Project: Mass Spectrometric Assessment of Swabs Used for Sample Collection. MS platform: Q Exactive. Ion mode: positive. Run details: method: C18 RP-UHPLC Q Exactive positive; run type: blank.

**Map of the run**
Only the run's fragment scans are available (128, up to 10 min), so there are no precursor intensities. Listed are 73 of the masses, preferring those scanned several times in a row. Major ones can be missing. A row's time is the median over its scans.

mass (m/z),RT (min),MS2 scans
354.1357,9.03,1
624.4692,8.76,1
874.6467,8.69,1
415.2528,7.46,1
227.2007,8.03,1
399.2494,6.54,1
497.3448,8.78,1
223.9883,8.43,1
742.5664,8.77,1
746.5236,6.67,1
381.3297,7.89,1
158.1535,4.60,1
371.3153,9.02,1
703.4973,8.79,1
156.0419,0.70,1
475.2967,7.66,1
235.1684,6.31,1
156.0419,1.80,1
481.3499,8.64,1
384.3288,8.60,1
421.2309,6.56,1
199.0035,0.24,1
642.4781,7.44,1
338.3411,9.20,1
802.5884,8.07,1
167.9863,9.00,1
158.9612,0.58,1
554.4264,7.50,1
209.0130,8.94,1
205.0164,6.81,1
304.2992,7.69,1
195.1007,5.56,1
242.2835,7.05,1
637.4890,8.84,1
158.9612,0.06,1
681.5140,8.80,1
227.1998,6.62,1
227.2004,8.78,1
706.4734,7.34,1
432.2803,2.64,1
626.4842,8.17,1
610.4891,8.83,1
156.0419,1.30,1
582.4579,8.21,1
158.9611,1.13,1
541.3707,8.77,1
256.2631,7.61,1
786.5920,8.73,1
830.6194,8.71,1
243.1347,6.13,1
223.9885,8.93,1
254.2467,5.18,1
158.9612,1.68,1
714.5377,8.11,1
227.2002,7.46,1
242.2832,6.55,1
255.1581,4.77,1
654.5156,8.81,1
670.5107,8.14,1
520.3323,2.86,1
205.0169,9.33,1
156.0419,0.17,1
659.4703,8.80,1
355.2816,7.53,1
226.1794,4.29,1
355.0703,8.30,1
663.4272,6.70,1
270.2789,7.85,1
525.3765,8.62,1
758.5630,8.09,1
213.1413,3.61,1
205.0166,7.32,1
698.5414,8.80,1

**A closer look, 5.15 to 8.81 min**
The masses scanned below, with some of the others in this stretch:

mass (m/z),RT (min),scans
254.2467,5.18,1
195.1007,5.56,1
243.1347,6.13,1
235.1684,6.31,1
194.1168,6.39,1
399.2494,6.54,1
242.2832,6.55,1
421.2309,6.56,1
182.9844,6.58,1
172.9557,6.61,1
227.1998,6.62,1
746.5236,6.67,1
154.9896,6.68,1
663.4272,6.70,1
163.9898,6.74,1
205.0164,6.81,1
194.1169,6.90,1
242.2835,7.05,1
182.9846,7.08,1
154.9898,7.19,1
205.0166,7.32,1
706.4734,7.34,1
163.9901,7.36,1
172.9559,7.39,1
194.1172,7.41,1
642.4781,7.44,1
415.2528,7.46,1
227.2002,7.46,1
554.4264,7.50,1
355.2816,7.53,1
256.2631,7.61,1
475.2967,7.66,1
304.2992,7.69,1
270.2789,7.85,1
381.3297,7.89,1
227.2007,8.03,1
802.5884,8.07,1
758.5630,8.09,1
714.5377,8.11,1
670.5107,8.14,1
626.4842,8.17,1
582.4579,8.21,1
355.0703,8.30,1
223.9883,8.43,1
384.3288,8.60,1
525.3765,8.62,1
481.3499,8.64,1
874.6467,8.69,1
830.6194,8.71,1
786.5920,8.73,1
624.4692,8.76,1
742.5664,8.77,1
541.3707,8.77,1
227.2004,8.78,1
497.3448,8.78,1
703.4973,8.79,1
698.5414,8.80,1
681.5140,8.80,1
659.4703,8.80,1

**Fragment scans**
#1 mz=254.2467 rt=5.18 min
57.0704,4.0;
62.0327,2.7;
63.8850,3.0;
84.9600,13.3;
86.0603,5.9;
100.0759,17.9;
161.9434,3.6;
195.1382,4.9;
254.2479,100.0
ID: The ion is C16H32NO+. This scan alone may not settle the call. (p = 0.95).
Peak formulas, by exact mass: 57.0704 = C4H9+; 86.0603 = C4H8NO+; 100.0759 = C5H10NO+; 254.2479 = C16H32NO+ (precursor)

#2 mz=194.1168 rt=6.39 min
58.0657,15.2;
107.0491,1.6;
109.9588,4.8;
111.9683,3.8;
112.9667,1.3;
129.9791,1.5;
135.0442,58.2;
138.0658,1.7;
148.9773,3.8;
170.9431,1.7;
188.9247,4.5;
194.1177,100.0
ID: The ion is C11H16NO2+. This scan alone may not settle the call. (p = 0.97).
Structure candidates for C11H16NO2 [M]+, most likely first: (4-carboxyphenyl)methyl-trimethylazanium, C[N+](C)(C)Cc1ccc(C(=O)O)cc1 47%; other 53%
Peak formulas, by exact mass: 58.0657 = C3H8N+; 135.0442 = C8H7O2+ (C3H9N lost); 194.1177 = C11H16NO2+ (precursor)

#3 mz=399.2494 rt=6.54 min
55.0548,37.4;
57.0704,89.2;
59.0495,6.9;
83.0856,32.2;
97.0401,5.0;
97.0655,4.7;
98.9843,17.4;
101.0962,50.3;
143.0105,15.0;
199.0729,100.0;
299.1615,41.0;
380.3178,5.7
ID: [M+H]+ of C18H39O7P, probably Tri(butoxyethyl)phosphate, CCCCOCCOP(=O)(OCCOCCCC)OCCOCCCC. (p = 0.84). Class: Organic phosphoric acids and derivatives.
Structure candidates for C18H39O7P [M+H]+, most likely first: Tri(butoxyethyl)phosphate, CCCCOCCOP(=O)(OCCOCCCC)OCCOCCCC 84%; other 16%
Peak formulas, by exact mass: 55.0548 = C4H7+; 57.0704 = C4H9+ (*CCCC); 59.0495 = C3H7O+; 83.0856 = C6H11+; 97.0655 = C6H9O+; 98.9843 = H4O4P+; 101.0962 = C6H13O+ (*CCOCCCC); 143.0105 = C2H8O5P+; 199.0729 = C6H16O5P+; 299.1615 = C12H28O6P+ (*OP(=O)(OCCOCCCC)OCCOCCCC)

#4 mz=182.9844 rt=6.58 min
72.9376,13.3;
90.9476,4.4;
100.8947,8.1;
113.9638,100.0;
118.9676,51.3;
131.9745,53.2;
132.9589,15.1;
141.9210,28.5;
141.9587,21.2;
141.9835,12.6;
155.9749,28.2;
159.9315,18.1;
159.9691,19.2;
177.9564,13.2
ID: Reads as inorganic or metal-containing ion. (p = 0.80)

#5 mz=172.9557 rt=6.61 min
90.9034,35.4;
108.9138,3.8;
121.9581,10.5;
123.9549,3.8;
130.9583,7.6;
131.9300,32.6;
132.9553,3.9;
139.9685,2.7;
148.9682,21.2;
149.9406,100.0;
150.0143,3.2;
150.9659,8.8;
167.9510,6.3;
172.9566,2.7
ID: Reads as inorganic or metal-containing ion. (p = 0.80)

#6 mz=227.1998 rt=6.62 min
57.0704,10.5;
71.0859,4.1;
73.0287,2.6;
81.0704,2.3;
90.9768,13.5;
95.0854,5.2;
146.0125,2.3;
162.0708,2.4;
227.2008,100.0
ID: The ion is C14H27O2+. (p = 1.00). Class: Fatty Acyls.
Peak formulas, by exact mass: 57.0704 = C4H9+; 71.0859 = C5H11+; 73.0287 = C3H5O2+; 81.0704 = C6H9+; 95.0854 = C7H11+; 227.2008 = C14H27O2+ (precursor)

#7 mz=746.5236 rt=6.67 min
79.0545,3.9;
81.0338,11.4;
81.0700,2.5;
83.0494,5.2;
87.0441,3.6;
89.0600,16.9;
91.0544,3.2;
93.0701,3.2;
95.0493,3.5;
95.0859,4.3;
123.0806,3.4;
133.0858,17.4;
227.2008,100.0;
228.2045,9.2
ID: Tentatively CCCCCCCCCCCC(=O)OCCOCCOCCOCCOCCOCCOCCOCCOCCOCCOCCOCCO or a related isomer (C36H72O14, [M+NH4]+). (p = 0.68). Class: Fatty Acyls.
Peak formulas, by exact mass: 81.0338 = C5H5O+; 83.0494 = C5H7O+; 89.0600 = C4H9O2+; 95.0859 = C7H11+; 133.0858 = C6H13O3+; 227.2008 = C14H27O2+

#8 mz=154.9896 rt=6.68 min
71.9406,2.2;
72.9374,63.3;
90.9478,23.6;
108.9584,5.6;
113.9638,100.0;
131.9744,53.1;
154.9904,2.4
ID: Reads as inorganic or metal-containing ion. (p = 0.80)

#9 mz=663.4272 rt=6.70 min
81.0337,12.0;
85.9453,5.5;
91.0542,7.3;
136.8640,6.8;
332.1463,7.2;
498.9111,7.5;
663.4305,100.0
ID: Tentatively CCCCCCCCCCCC(=O)OCCOCCOCCOCCOCCOCCOCCOCCOCCOCCO or a related isomer (C32H64O12, [M+Na]+). (p = 0.64). Class: Fatty Acyls. This ion alone may not settle the call.
Peak formulas, by exact mass: 81.0337 = C5H5O+; 91.0542 = C7H7+; 332.1463 = C15H24O8+•; 663.4305 = C32H64NaO12+ (precursor)

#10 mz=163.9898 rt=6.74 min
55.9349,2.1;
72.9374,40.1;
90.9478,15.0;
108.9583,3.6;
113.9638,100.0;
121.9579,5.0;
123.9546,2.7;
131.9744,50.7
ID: Reads as inorganic or metal-containing ion. (p = 0.80)

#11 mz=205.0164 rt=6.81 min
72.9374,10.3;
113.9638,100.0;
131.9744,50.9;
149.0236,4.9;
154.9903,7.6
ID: Reads as inorganic or metal-containing ion. (p = 0.80)

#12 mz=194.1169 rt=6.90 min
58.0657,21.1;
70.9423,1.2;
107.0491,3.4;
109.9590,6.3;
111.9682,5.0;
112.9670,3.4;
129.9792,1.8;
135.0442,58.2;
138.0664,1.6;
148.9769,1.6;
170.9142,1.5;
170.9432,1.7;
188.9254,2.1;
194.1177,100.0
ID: The ion is C11H16NO2+. This scan alone may not settle the call. (p = 0.97).
Structure candidates for C11H16NO2 [M]+, most likely first: (4-carboxyphenyl)methyl-trimethylazanium, C[N+](C)(C)Cc1ccc(C(=O)O)cc1 47%; other 53%
Peak formulas, by exact mass: 58.0657 = C3H8N+; 107.0491 = C7H7O+ (C4H9NO lost); 135.0442 = C8H7O2+ (C3H9N lost); 194.1177 = C11H16NO2+ (precursor)

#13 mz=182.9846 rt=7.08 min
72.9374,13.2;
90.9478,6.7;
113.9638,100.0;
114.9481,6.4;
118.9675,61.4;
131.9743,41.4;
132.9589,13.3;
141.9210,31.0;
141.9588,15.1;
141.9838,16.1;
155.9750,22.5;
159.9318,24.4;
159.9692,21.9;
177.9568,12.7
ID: Reads as inorganic or metal-containing ion. (p = 0.80)

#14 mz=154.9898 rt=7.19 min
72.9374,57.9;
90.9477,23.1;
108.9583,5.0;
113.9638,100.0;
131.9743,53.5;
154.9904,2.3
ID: Reads as inorganic or metal-containing ion. (p = 0.80)

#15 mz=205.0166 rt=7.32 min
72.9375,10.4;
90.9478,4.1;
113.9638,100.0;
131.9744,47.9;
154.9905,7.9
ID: Reads as inorganic or metal-containing ion. (p = 0.80)

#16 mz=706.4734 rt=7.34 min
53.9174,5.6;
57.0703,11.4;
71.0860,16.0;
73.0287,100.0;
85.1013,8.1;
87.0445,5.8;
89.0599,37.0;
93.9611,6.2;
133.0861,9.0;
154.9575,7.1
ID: Likely formula C36H64O12 ([M+NH4]+, ion C36H68NO12+). This scan alone may not settle the call. (p = 0.86).
Structure candidates for C36H64O12 [M+NH4]+, most likely first: CCCCCCCCCc1ccc(OCCOCCOCCOCCOCCOCCOCCOCCOCCOCCOC=O)cc1 (in silico) 12%; CCCCCCCCCc1ccc(OCCOCCOCCOCCOCCOCCOCCOCCOCCOCC(=O)OC)cc1 6%; CCCCCCCCCc1ccc(OCCOCCOCCOCCOCCOCCOCCOCCOCCOCCC(=O)O)cc1 6%; other 76%
Peak formulas, by exact mass: 57.0703 = C4H9+; 71.0860 = C5H11+; 73.0287 = C3H5O2+; 85.1013 = C6H13+; 87.0445 = C4H7O2+; 89.0599 = C4H9O2+; 133.0861 = C6H13O3+

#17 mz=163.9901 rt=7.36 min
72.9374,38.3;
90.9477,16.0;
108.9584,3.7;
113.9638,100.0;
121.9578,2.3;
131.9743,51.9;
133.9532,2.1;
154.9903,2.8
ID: Reads as inorganic or metal-containing ion. (p = 0.80)

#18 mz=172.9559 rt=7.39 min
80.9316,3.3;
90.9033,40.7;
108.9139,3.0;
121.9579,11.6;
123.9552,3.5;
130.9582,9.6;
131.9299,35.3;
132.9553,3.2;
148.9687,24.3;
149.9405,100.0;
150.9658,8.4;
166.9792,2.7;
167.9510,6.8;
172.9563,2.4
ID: Reads as inorganic or metal-containing ion. (p = 0.80)

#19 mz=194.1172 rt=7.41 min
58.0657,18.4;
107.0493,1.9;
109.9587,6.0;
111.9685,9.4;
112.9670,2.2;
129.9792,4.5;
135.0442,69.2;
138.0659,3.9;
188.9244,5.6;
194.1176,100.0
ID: The ion is C11H16NO2+. This scan alone may not settle the call. (p = 0.97).
Structure candidates for C11H16NO2 [M]+, most likely first: (4-carboxyphenyl)methyl-trimethylazanium, C[N+](C)(C)Cc1ccc(C(=O)O)cc1 47%; other 53%
Peak formulas, by exact mass: 58.0657 = C3H8N+; 135.0442 = C8H7O2+ (C3H9N lost); 194.1176 = C11H16NO2+ (precursor)

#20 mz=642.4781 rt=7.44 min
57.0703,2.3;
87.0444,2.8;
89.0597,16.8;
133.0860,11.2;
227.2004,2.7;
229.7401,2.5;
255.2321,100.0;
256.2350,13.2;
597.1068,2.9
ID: Tentatively CCCCCCCCCCCCCC(=O)OCCOCCOCCOCCOCCOCCOCCOCCOCCO or a related isomer (C32H64O11, [M+NH4]+). (p = 0.68). Class: Fatty Acyls.
Peak formulas, by exact mass: 89.0597 = C4H9O2+; 133.0860 = C6H13O3+; 255.2321 = C16H31O2+

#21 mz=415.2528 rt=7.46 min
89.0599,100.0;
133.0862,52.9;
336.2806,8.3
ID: [M+H]+ of C18H38O10, probably Nonaethylene glycol, OCCOCCOCCOCCOCCOCCOCCOCCOCCO. (p = 0.80).
Structure candidates for C18H38O10 [M+H]+, most likely first: Nonaethylene glycol, OCCOCCOCCOCCOCCOCCOCCOCCOCCO 80%; other 20%
Peak formulas, by exact mass: 89.0599 = C4H9O2+ (*CCOCCO); 133.0862 = C6H13O3+ (*CCOCCOCCO)

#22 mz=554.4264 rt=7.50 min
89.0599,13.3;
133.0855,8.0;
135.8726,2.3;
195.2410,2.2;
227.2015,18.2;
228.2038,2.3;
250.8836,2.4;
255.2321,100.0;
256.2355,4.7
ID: Tentatively CCCCCCCCCCCCCC(=O)OCCOCCOCCOCCOCCOCCOCCO or a related isomer (C28H56O9, [M+NH4]+). (p = 0.61). Class: Fatty Acyls.
Peak formulas, by exact mass: 89.0599 = C4H9O2+; 133.0855 = C6H13O3+; 227.2015 = C14H27O2+; 255.2321 = C16H31O2+

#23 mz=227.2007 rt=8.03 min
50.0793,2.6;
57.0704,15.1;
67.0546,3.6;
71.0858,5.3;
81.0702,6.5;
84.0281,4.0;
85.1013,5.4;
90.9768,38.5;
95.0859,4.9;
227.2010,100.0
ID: The ion is C14H27O2+.

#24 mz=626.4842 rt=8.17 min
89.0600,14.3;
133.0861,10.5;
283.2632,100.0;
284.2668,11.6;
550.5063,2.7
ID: [M+NH4]+ of C32H64O10; probably CCCCCCCCCCCCCCCC(=O)OCCOCCOCCOCCOCCOCCOCCOCCO or a near isomer. (p = 0.79). Class: Fatty Acyls.
Peak formulas, by exact mass: 89.0600 = C4H9O2+; 133.0861 = C6H13O3+; 283.2632 = C18H35O2+

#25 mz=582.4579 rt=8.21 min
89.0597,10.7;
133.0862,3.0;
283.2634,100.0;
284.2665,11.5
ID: [M+NH4]+ of C30H60O9; probably CCCCCCCCCCCCCCCC(=O)OCCOCCOCCOCCOCCOCCOCCO or a near isomer. (p = 0.74). Class: Fatty Acyls.
Peak formulas, by exact mass: 89.0597 = C4H9O2+; 283.2634 = C18H35O2+

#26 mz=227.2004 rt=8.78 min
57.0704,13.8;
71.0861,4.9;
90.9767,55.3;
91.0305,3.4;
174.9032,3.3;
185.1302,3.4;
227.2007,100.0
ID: Likely formula C14H26O2 ([M+H]+, ion C14H27O2+).

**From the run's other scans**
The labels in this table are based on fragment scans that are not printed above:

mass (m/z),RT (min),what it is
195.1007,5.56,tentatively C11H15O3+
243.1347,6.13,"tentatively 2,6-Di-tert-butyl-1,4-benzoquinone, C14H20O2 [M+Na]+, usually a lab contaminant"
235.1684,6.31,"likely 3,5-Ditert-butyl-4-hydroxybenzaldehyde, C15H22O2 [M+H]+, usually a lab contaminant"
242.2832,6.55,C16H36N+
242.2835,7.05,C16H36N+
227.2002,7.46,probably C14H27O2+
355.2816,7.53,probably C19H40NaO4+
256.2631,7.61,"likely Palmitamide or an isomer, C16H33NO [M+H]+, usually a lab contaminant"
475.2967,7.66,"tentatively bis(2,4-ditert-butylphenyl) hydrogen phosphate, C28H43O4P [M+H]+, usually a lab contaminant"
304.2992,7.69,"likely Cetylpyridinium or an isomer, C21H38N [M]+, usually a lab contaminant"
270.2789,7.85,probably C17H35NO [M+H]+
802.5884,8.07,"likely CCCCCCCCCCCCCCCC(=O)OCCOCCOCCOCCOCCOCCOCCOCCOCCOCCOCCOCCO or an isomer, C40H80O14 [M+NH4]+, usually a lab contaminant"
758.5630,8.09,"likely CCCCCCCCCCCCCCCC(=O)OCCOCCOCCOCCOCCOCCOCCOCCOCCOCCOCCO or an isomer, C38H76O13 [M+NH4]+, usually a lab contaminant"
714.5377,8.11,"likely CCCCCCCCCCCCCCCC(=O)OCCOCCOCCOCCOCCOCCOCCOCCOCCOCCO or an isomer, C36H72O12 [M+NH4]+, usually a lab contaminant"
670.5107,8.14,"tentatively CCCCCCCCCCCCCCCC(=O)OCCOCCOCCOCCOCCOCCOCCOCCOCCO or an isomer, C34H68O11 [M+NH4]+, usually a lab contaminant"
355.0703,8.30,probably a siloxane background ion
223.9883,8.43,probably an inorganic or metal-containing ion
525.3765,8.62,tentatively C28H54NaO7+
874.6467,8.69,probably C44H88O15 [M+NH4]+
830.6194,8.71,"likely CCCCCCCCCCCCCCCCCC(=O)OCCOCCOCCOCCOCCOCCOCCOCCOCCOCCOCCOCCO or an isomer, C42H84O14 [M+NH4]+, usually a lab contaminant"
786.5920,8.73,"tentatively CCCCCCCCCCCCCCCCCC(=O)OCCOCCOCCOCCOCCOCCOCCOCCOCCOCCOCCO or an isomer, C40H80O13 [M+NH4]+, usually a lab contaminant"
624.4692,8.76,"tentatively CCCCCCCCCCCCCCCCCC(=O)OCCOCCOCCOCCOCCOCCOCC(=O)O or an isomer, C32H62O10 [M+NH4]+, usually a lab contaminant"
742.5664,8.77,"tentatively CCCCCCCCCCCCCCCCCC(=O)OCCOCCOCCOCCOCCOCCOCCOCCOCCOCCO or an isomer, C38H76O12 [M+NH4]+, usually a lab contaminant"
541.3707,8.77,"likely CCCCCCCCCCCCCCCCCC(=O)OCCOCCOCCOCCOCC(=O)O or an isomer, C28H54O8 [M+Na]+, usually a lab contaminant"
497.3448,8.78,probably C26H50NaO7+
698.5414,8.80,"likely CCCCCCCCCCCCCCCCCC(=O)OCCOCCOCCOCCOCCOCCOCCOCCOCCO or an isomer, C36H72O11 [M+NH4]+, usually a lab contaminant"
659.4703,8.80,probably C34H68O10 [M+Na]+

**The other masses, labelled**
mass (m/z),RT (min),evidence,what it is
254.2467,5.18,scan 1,probably C16H32NO+
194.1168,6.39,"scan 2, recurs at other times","probably C11H16NO2+ (perhaps background, or a peak's tail)"
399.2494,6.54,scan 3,"likely Tri(butoxyethyl)phosphate, C18H39O7P [M+H]+, usually a lab contaminant"
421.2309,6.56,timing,"probably [M+Na]+ of the molecule that gives 399.2494 (likely Tri(butoxyethyl)phosphate), usually a lab contaminant"
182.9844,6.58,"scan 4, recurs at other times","probably an inorganic or metal-containing ion (perhaps background, or a peak's tail)"
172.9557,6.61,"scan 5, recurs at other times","probably an inorganic or metal-containing ion (perhaps background, or a peak's tail)"
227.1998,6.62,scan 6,C14H27O2+
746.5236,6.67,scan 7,"tentatively CCCCCCCCCCCC(=O)OCCOCCOCCOCCOCCOCCOCCOCCOCCOCCOCCOCCO or an isomer, C36H72O14 [M+NH4]+, usually a lab contaminant"
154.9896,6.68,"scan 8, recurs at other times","probably an inorganic or metal-containing ion (perhaps background, or a peak's tail)"
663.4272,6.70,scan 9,"tentatively CCCCCCCCCCCC(=O)OCCOCCOCCOCCOCCOCCOCCOCCOCCOCCO or an isomer, C32H64O12 [M+Na]+, usually a lab contaminant"
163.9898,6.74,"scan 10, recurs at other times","probably an inorganic or metal-containing ion (perhaps background, or a peak's tail)"
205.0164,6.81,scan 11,probably an inorganic or metal-containing ion
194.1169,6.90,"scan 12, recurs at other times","probably C11H16NO2+ (perhaps background, or a peak's tail)"
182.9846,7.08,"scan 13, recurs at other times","probably an inorganic or metal-containing ion (perhaps background, or a peak's tail)"
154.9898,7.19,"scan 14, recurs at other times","probably an inorganic or metal-containing ion (perhaps background, or a peak's tail)"
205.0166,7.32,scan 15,probably an inorganic or metal-containing ion
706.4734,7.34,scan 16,probably C36H64O12 [M+NH4]+
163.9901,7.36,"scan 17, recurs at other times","probably an inorganic or metal-containing ion (perhaps background, or a peak's tail)"
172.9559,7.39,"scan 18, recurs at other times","probably an inorganic or metal-containing ion (perhaps background, or a peak's tail)"
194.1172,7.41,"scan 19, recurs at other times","probably C11H16NO2+ (perhaps background, or a peak's tail)"
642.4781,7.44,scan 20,"tentatively CCCCCCCCCCCCCC(=O)OCCOCCOCCOCCOCCOCCOCCOCCOCCO or an isomer, C32H64O11 [M+NH4]+, usually a lab contaminant"
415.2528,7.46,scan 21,"likely Nonaethylene glycol, C18H38O10 [M+H]+, usually a lab contaminant"
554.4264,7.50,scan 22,"tentatively CCCCCCCCCCCCCC(=O)OCCOCCOCCOCCOCCOCCOCCO or an isomer, C28H56O9 [M+NH4]+, usually a lab contaminant"
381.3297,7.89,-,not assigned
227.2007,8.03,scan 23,probably C14H27O2+
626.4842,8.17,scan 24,"likely CCCCCCCCCCCCCCCC(=O)OCCOCCOCCOCCOCCOCCOCCOCCO or an isomer, C32H64O10 [M+NH4]+, usually a lab contaminant"
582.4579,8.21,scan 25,"likely CCCCCCCCCCCCCCCC(=O)OCCOCCOCCOCCOCCOCCOCCO or an isomer, C30H60O9 [M+NH4]+, usually a lab contaminant"
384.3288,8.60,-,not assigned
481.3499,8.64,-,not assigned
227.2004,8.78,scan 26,probably C14H26O2 [M+H]+
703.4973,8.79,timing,"probably [M+Na]+ of the molecule that gives 698.5414 (C36H72O11), usually a lab contaminant"
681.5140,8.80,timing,"probably [M+H]+ of the molecule that gives 698.5414 (C36H72O11), usually a lab contaminant"

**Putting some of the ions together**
- At 6.54 min, 2 masses probably come from one molecule, likely Tri(butoxyethyl)phosphate (C18H39O7P), usually a lab contaminant: 399.2494 [M+H]+ and 421.2309 [M+Na]+.
- At 8.80 min, 3 masses probably come from one molecule, likely CCCCCCCCCCCCCCCCCC(=O)OCCOCCOCCOCCOCCOCCOCCOCCOCCO or an isomer (C36H72O11), usually a lab contaminant: 698.5414 [M+NH4]+, 681.5140 [M+H]+ and 703.4973 [M+Na]+.